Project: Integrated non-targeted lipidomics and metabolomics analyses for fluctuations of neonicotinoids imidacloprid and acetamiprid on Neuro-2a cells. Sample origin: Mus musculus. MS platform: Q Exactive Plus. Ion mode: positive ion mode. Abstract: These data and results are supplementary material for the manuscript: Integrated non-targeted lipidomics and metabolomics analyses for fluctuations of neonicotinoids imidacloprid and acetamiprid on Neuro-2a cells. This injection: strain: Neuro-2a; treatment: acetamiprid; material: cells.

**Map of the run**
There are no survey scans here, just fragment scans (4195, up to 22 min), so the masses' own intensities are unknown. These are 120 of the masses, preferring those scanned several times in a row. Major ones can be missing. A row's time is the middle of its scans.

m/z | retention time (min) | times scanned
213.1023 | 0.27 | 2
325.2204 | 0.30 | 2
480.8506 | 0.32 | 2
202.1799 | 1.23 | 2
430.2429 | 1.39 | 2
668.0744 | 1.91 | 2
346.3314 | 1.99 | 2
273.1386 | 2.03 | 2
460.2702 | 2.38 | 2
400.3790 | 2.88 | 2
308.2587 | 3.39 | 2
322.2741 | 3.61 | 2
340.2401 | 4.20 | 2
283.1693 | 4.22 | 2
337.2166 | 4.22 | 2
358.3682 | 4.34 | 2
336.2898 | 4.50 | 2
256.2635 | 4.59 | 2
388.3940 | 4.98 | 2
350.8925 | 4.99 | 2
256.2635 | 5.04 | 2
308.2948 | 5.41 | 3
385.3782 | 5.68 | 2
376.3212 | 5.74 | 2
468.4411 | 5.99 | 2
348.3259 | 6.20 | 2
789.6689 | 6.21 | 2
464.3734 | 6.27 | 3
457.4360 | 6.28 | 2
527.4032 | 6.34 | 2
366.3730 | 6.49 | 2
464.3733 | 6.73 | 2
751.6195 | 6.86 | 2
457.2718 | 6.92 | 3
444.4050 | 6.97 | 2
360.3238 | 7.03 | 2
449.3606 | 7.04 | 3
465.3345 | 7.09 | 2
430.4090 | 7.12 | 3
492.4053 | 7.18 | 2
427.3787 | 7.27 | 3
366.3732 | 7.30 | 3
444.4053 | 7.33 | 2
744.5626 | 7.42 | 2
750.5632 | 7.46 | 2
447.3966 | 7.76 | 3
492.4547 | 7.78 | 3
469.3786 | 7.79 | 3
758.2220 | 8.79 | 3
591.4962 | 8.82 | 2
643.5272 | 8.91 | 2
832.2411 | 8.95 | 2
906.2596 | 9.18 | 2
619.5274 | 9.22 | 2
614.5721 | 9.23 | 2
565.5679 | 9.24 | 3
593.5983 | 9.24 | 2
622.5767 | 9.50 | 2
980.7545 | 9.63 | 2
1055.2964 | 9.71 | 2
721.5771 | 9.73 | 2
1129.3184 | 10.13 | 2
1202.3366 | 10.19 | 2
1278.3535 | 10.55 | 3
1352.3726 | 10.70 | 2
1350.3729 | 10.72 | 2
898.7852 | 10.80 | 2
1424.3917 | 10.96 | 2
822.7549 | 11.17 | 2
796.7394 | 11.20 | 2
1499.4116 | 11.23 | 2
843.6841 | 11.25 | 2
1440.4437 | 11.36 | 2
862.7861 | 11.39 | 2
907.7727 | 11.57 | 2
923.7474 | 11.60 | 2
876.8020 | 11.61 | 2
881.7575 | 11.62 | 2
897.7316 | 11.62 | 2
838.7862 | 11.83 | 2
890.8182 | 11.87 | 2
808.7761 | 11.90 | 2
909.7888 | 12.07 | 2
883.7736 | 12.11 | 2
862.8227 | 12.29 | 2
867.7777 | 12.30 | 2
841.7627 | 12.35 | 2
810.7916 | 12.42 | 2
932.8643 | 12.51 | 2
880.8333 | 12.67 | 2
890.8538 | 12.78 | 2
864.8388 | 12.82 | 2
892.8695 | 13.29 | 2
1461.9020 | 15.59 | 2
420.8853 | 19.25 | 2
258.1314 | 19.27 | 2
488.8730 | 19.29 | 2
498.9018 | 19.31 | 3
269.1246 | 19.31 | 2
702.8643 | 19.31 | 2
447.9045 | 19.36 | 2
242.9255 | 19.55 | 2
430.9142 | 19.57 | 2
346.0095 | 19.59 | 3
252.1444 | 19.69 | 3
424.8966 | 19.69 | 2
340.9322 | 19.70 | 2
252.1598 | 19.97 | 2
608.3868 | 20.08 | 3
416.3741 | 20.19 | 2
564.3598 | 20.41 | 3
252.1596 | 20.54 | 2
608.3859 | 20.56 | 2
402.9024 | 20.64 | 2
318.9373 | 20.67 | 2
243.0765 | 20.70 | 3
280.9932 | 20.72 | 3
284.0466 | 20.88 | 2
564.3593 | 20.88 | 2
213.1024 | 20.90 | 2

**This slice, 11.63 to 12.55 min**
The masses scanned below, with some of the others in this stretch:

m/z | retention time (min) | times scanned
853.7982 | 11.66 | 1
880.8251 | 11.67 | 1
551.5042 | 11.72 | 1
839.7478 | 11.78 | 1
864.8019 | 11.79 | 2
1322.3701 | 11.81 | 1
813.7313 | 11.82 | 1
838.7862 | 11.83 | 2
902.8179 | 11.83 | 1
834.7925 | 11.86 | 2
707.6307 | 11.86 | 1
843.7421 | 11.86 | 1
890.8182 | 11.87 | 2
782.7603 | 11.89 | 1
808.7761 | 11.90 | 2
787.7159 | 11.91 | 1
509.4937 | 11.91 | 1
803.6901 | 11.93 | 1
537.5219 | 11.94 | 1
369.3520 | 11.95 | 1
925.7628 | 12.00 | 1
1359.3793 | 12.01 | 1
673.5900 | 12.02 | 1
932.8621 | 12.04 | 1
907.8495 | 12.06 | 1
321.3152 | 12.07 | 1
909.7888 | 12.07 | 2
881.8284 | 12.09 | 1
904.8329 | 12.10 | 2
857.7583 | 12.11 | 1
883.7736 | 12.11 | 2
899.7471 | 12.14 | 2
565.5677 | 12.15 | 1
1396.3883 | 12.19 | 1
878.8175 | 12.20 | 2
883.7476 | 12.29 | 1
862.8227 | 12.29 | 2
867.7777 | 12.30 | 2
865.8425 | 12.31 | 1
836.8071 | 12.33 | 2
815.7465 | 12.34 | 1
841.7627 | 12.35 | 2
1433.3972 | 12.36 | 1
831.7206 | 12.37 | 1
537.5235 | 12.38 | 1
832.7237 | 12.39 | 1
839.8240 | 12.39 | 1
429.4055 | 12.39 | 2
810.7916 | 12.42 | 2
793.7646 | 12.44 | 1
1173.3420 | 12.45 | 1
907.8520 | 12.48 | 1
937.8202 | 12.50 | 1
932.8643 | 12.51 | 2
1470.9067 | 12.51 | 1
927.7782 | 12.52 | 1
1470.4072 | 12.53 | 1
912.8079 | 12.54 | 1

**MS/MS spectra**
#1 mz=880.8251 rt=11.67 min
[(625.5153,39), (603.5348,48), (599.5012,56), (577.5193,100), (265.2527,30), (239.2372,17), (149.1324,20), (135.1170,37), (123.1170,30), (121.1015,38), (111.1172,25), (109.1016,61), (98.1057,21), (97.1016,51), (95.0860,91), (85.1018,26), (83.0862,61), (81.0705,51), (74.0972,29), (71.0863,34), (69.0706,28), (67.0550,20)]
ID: Small ions: 109.1016 C8H13+, 97.1016 C7H13+, 95.0860 C7H11+, 83.0862 C6H11+, 81.0705 C6H9+.

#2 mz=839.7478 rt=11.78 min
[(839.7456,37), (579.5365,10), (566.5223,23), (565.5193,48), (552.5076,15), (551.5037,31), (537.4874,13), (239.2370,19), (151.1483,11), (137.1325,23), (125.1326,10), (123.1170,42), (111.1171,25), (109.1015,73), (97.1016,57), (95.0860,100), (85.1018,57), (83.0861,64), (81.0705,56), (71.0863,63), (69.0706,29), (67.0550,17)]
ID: Ion formula probably C53H100NaO5+.

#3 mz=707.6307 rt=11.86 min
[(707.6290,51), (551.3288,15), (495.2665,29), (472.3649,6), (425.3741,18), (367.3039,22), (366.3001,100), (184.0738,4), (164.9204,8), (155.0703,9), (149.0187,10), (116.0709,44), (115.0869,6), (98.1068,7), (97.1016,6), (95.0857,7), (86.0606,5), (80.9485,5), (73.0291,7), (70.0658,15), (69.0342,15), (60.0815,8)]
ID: Small ions: 155.0703 C8H11O3+, 116.0709 C5H10NO2+, 95.0857 C7H11+, 70.0658 C4H8N+, 69.0342 C4H5O+.

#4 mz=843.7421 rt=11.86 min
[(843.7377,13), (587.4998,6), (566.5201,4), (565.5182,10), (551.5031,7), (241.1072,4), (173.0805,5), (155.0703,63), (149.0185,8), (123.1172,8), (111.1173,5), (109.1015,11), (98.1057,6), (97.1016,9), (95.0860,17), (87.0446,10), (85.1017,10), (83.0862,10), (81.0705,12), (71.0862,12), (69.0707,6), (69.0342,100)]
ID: Ion formula probably C52H100NaO6+.

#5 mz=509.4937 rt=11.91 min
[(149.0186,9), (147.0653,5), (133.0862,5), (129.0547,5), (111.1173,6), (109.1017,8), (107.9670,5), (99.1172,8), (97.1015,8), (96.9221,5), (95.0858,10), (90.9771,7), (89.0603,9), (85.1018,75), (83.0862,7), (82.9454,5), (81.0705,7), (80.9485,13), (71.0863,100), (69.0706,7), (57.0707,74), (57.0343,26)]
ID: Assigned ions: 85.1018 C6H13+, 71.0863 C5H11+. Ion formula probably C33H65O3+.

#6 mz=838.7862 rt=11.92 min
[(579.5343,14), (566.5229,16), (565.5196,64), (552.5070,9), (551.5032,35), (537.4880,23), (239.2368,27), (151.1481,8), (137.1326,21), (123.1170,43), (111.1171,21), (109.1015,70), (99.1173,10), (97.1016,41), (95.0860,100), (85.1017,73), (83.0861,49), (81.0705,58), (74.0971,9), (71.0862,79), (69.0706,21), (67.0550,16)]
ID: Fragments: 95.0860 C7H11+, 85.1017 C6H13+, 71.0862 C5H11+. Lipid: TG 49:0 (C52H100O6, [M+NH4]+). Sum composition; the individual chains are not resolved.

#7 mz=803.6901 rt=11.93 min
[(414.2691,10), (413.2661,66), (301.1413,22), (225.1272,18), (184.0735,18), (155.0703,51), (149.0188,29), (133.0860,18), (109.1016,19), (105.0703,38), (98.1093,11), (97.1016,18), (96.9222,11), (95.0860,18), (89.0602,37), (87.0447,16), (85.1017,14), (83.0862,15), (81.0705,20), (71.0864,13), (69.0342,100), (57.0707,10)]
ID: Ion formula probably C49H96KO5+.

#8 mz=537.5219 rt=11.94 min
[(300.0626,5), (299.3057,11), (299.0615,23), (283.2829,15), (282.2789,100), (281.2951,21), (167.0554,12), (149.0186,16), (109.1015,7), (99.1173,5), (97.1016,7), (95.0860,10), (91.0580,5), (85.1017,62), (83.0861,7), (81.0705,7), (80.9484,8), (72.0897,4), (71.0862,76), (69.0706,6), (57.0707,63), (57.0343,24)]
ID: Small ions: 97.1016 C7H13+, 95.0860 C7H11+, 85.1017 C6H13+, 83.0861 C6H11+, 71.0862 C5H11+.

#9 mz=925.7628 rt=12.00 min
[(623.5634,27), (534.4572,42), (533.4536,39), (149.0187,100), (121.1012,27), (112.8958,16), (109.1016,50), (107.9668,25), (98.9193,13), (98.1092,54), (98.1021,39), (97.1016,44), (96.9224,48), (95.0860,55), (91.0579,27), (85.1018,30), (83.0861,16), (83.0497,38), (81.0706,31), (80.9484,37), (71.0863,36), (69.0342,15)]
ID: Ion formula C57H106KO6+; adduct and structure open. Another ion of the same compound would help confirm this.

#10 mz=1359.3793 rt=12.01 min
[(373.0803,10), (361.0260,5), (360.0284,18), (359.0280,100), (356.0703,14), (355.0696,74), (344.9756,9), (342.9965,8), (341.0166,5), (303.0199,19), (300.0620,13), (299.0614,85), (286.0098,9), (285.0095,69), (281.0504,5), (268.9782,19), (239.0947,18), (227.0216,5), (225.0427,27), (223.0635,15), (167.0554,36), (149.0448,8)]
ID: Reads as siloxane background ion.

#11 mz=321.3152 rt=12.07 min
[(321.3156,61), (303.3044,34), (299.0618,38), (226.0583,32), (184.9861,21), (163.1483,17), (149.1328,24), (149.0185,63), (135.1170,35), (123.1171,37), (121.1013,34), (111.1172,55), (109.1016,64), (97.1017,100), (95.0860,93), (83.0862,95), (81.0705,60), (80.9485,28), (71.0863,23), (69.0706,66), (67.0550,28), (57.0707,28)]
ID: Ion C22H41O+, likely [M+H-H2O]+ of C22H42O2; structure open.

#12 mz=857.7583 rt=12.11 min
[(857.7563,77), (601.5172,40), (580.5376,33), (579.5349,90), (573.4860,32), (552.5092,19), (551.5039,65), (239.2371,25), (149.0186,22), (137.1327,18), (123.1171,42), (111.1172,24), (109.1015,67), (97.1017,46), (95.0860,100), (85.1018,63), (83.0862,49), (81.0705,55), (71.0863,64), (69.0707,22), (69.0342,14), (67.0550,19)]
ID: Ion formula probably C53H102NaO6+.

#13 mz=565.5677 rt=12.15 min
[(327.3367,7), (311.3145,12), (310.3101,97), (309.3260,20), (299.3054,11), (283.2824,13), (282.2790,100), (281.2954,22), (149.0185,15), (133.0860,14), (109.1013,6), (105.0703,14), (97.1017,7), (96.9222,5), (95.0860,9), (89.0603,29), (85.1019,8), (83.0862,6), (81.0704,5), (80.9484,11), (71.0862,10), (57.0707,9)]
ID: Fragments: 281.2954 C18H37N2+, 105.0703 C8H9+. Ion formula C36H73N2O2+; adduct and structure open.

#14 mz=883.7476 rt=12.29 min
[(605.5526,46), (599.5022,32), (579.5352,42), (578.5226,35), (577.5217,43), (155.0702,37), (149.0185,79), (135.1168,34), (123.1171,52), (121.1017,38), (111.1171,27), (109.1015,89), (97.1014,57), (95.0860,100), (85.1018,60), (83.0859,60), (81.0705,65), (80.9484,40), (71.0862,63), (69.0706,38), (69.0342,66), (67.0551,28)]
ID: Small ions: 109.1015 C8H13+, 95.0860 C7H11+, 81.0705 C6H9+, 71.0862 C5H11+, 69.0342 C4H5O+.

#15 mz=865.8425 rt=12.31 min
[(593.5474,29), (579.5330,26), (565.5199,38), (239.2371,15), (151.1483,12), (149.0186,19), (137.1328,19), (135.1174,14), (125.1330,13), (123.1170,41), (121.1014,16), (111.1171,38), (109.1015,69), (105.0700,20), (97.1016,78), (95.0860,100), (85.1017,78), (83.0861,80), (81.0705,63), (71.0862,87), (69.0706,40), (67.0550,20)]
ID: Small ions: 97.1016 C7H13+, 95.0860 C7H11+, 85.1017 C6H13+, 83.0861 C6H11+, 71.0862 C5H11+.

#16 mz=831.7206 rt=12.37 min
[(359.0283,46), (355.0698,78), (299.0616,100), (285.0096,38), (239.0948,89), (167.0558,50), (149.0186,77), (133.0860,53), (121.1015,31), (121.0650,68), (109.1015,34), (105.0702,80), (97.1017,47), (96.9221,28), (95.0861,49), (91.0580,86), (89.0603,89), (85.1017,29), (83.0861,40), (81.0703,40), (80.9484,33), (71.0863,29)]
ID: Ion formula probably C51H100KO5+. Another ion of the same compound would help confirm this.

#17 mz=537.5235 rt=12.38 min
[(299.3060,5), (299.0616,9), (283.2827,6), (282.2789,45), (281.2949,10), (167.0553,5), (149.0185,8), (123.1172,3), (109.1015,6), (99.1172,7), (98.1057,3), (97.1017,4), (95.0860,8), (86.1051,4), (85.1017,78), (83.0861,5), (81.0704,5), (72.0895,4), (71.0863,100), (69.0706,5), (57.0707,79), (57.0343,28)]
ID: Small ions: 109.1015 C8H13+, 99.1172 C7H15+, 95.0860 C7H11+, 85.1017 C6H13+, 71.0863 C5H11+.

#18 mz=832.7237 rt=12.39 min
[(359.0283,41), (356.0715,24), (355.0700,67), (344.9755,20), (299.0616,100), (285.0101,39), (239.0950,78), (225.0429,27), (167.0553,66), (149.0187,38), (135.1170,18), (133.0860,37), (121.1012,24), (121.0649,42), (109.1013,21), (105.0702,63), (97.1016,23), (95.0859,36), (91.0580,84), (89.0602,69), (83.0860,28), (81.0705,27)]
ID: Small ions: 133.0860 C6H13O3+, 121.0649 C8H9O+, 105.0702 C8H9+, 95.0859 C7H11+, 89.0602 C4H9O2+.

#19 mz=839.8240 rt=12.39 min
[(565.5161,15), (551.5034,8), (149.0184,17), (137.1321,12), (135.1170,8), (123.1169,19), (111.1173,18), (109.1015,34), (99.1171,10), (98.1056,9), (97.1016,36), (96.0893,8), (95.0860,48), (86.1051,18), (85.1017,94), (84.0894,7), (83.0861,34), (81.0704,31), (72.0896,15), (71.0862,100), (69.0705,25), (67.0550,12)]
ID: Small ions: 109.1015 C8H13+, 97.1016 C7H13+, 95.0860 C7H11+, 85.1017 C6H13+, 71.0862 C5H11+.

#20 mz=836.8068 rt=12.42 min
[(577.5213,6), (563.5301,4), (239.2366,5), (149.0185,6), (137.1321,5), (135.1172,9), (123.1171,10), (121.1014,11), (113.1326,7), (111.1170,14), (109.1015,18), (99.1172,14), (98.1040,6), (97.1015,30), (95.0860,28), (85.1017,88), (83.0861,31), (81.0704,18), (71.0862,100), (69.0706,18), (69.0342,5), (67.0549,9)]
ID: Fragment formulas: 85.1017 C6H13+, 71.0862 C5H11+. Ion C53H106NO5+, likely [M+NH4]+ of C53H102O5; structure open.

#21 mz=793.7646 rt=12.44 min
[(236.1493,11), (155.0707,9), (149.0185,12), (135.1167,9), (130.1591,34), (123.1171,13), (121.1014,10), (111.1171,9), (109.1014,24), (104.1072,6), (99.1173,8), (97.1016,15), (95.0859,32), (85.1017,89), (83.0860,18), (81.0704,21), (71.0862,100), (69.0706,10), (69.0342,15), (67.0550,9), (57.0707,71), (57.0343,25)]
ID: Ion C51H101O5+, likely [M+H]+ of C51H100O5; structure open.

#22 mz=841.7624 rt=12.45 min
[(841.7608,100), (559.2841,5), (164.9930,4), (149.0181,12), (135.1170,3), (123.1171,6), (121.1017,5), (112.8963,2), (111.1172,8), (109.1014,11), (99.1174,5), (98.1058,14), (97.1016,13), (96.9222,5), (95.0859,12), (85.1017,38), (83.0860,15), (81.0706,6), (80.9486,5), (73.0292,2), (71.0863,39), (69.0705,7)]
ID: Appears at about the same time as scan 20, and the two masses fit one molecule, C53H102O5, as [M+NH4]+ there and [M+Na]+ here. So this ion is probably C53H102NaO5+.

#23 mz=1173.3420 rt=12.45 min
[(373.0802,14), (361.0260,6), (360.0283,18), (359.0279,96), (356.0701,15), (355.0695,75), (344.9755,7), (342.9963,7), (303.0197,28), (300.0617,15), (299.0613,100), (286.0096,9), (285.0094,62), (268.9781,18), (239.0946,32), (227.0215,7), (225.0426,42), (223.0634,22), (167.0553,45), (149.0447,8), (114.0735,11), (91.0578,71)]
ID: Reads as siloxane background ion.

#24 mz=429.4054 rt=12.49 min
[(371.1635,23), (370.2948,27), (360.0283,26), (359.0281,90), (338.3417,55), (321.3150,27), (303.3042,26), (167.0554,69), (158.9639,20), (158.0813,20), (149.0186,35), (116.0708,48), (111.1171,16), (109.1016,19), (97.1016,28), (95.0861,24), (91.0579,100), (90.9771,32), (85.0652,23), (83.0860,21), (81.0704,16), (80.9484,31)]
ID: Small ions: 116.0708 C5H10NO2+, 97.1016 C7H13+, 95.0861 C7H11+, 85.0652 C5H9O+, 83.0860 C6H11+.

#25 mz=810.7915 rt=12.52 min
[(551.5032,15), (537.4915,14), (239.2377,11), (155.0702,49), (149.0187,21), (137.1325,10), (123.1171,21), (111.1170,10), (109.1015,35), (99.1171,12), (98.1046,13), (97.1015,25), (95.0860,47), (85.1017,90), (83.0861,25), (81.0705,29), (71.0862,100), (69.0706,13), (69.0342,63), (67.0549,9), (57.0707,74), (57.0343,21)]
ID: Comes out with scan 21, and together they fit one molecule, C51H100O5, as [M+H]+ there and [M+NH4]+ here. So this ion is probably C51H104NO5+.

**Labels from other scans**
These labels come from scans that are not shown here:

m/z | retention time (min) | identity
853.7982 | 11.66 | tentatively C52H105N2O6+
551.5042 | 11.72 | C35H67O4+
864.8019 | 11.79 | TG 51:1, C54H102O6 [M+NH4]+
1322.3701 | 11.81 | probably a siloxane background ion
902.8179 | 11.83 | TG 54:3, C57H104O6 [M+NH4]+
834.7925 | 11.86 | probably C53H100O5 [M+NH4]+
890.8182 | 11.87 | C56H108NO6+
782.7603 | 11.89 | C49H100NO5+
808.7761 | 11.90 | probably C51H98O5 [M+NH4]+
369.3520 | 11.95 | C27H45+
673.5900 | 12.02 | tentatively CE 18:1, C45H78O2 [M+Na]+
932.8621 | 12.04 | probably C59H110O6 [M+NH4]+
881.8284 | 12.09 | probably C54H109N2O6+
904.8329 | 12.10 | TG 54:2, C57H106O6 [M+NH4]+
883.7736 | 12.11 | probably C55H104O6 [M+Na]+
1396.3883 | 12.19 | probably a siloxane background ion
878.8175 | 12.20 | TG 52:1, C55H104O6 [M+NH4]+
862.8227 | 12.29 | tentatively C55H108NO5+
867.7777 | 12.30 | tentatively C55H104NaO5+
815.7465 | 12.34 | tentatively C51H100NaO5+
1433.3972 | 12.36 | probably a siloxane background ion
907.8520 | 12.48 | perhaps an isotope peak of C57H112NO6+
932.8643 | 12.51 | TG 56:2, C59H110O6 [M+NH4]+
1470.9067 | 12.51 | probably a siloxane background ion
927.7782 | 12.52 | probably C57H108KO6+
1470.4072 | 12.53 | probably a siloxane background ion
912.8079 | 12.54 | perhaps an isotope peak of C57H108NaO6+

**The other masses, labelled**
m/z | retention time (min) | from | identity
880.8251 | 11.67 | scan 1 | unknown
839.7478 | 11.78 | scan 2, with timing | probably [M+Na]+ of the molecule that gives 834.7925 (C53H100O5)
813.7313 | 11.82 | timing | probably [M+Na]+ of the molecule that gives 808.7761 (C51H98O5)
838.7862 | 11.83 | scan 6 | TG 49:0, C52H100O6 [M+NH4]+
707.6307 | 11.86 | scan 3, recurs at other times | unknown (perhaps background, or a peak's tail)
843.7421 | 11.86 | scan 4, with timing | probably [M+Na]+ of the molecule that gives 838.7862 (TG 49:0)
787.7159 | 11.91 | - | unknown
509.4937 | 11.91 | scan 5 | tentatively C33H65O3+
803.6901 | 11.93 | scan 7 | tentatively C49H96KO5+
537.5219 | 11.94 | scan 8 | unknown
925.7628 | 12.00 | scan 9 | probably C57H106KO6+
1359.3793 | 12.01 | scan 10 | probably a siloxane background ion
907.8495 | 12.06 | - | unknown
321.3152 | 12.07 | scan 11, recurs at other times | probably C22H42O2 [M+H-H2O]+ (perhaps background, or a peak's tail)
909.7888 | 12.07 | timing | probably [M+Na]+ of the molecule that gives 904.8329 (TG 54:2)
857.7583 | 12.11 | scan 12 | tentatively C53H102NaO6+
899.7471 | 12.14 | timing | probably [M+K]+ of the molecule that gives 878.8175 (TG 52:1)
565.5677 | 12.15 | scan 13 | probably C36H73N2O2+
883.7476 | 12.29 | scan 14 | unknown
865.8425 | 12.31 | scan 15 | unknown
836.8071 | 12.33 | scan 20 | probably C53H102O5 [M+NH4]+
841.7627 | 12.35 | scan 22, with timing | probably [M+Na]+ of the molecule that gives 836.8071 (C53H102O5)
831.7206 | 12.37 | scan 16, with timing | probably [M+K]+ of the molecule that gives 793.7646 (C51H100O5)
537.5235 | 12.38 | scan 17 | unknown
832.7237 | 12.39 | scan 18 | unknown
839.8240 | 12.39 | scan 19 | unknown
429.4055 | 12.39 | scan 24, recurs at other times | unknown (perhaps background, or a peak's tail)
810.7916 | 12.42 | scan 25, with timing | probably [M+NH4]+ of the molecule that gives 793.7646 (C51H100O5)
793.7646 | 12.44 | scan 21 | probably C51H100O5 [M+H]+
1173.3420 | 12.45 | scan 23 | probably a siloxane background ion
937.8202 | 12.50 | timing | probably [M+Na]+ of the molecule that gives 932.8643 (TG 56:2)

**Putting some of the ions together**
- At 11.83 min, 2 masses probably come from one molecule, TG 49:0 (C52H100O6): 838.7862 [M+NH4]+ and 843.7421 [M+Na]+.
- At 11.86 min, 2 masses probably come from one molecule, C53H100O5: 834.7925 [M+NH4]+ and 839.7478 [M+Na]+.
- At 11.90 min, 2 masses probably come from one molecule, C51H98O5: 808.7761 [M+NH4]+ and 813.7313 [M+Na]+.
- At 12.10 min, 2 masses probably come from one molecule, TG 54:2 (C57H106O6): 904.8329 [M+NH4]+ and 909.7888 [M+Na]+.
- At 12.20 min, 2 masses probably come from one molecule, TG 52:1 (C55H104O6): 878.8175 [M+NH4]+ and 899.7471 [M+K]+.
- At 12.33 min, 2 masses probably come from one molecule, C53H102O5: 836.8071 [M+NH4]+ and 841.7627 [M+Na]+.
- At 12.44 min, 3 masses probably come from one molecule, C51H100O5: 793.7646 [M+H]+, 810.7916 [M+NH4]+ and 831.7206 [M+K]+.
- At 12.51 min, 2 masses probably come from one molecule, TG 56:2 (C59H110O6): 932.8643 [M+NH4]+ and 937.8202 [M+Na]+.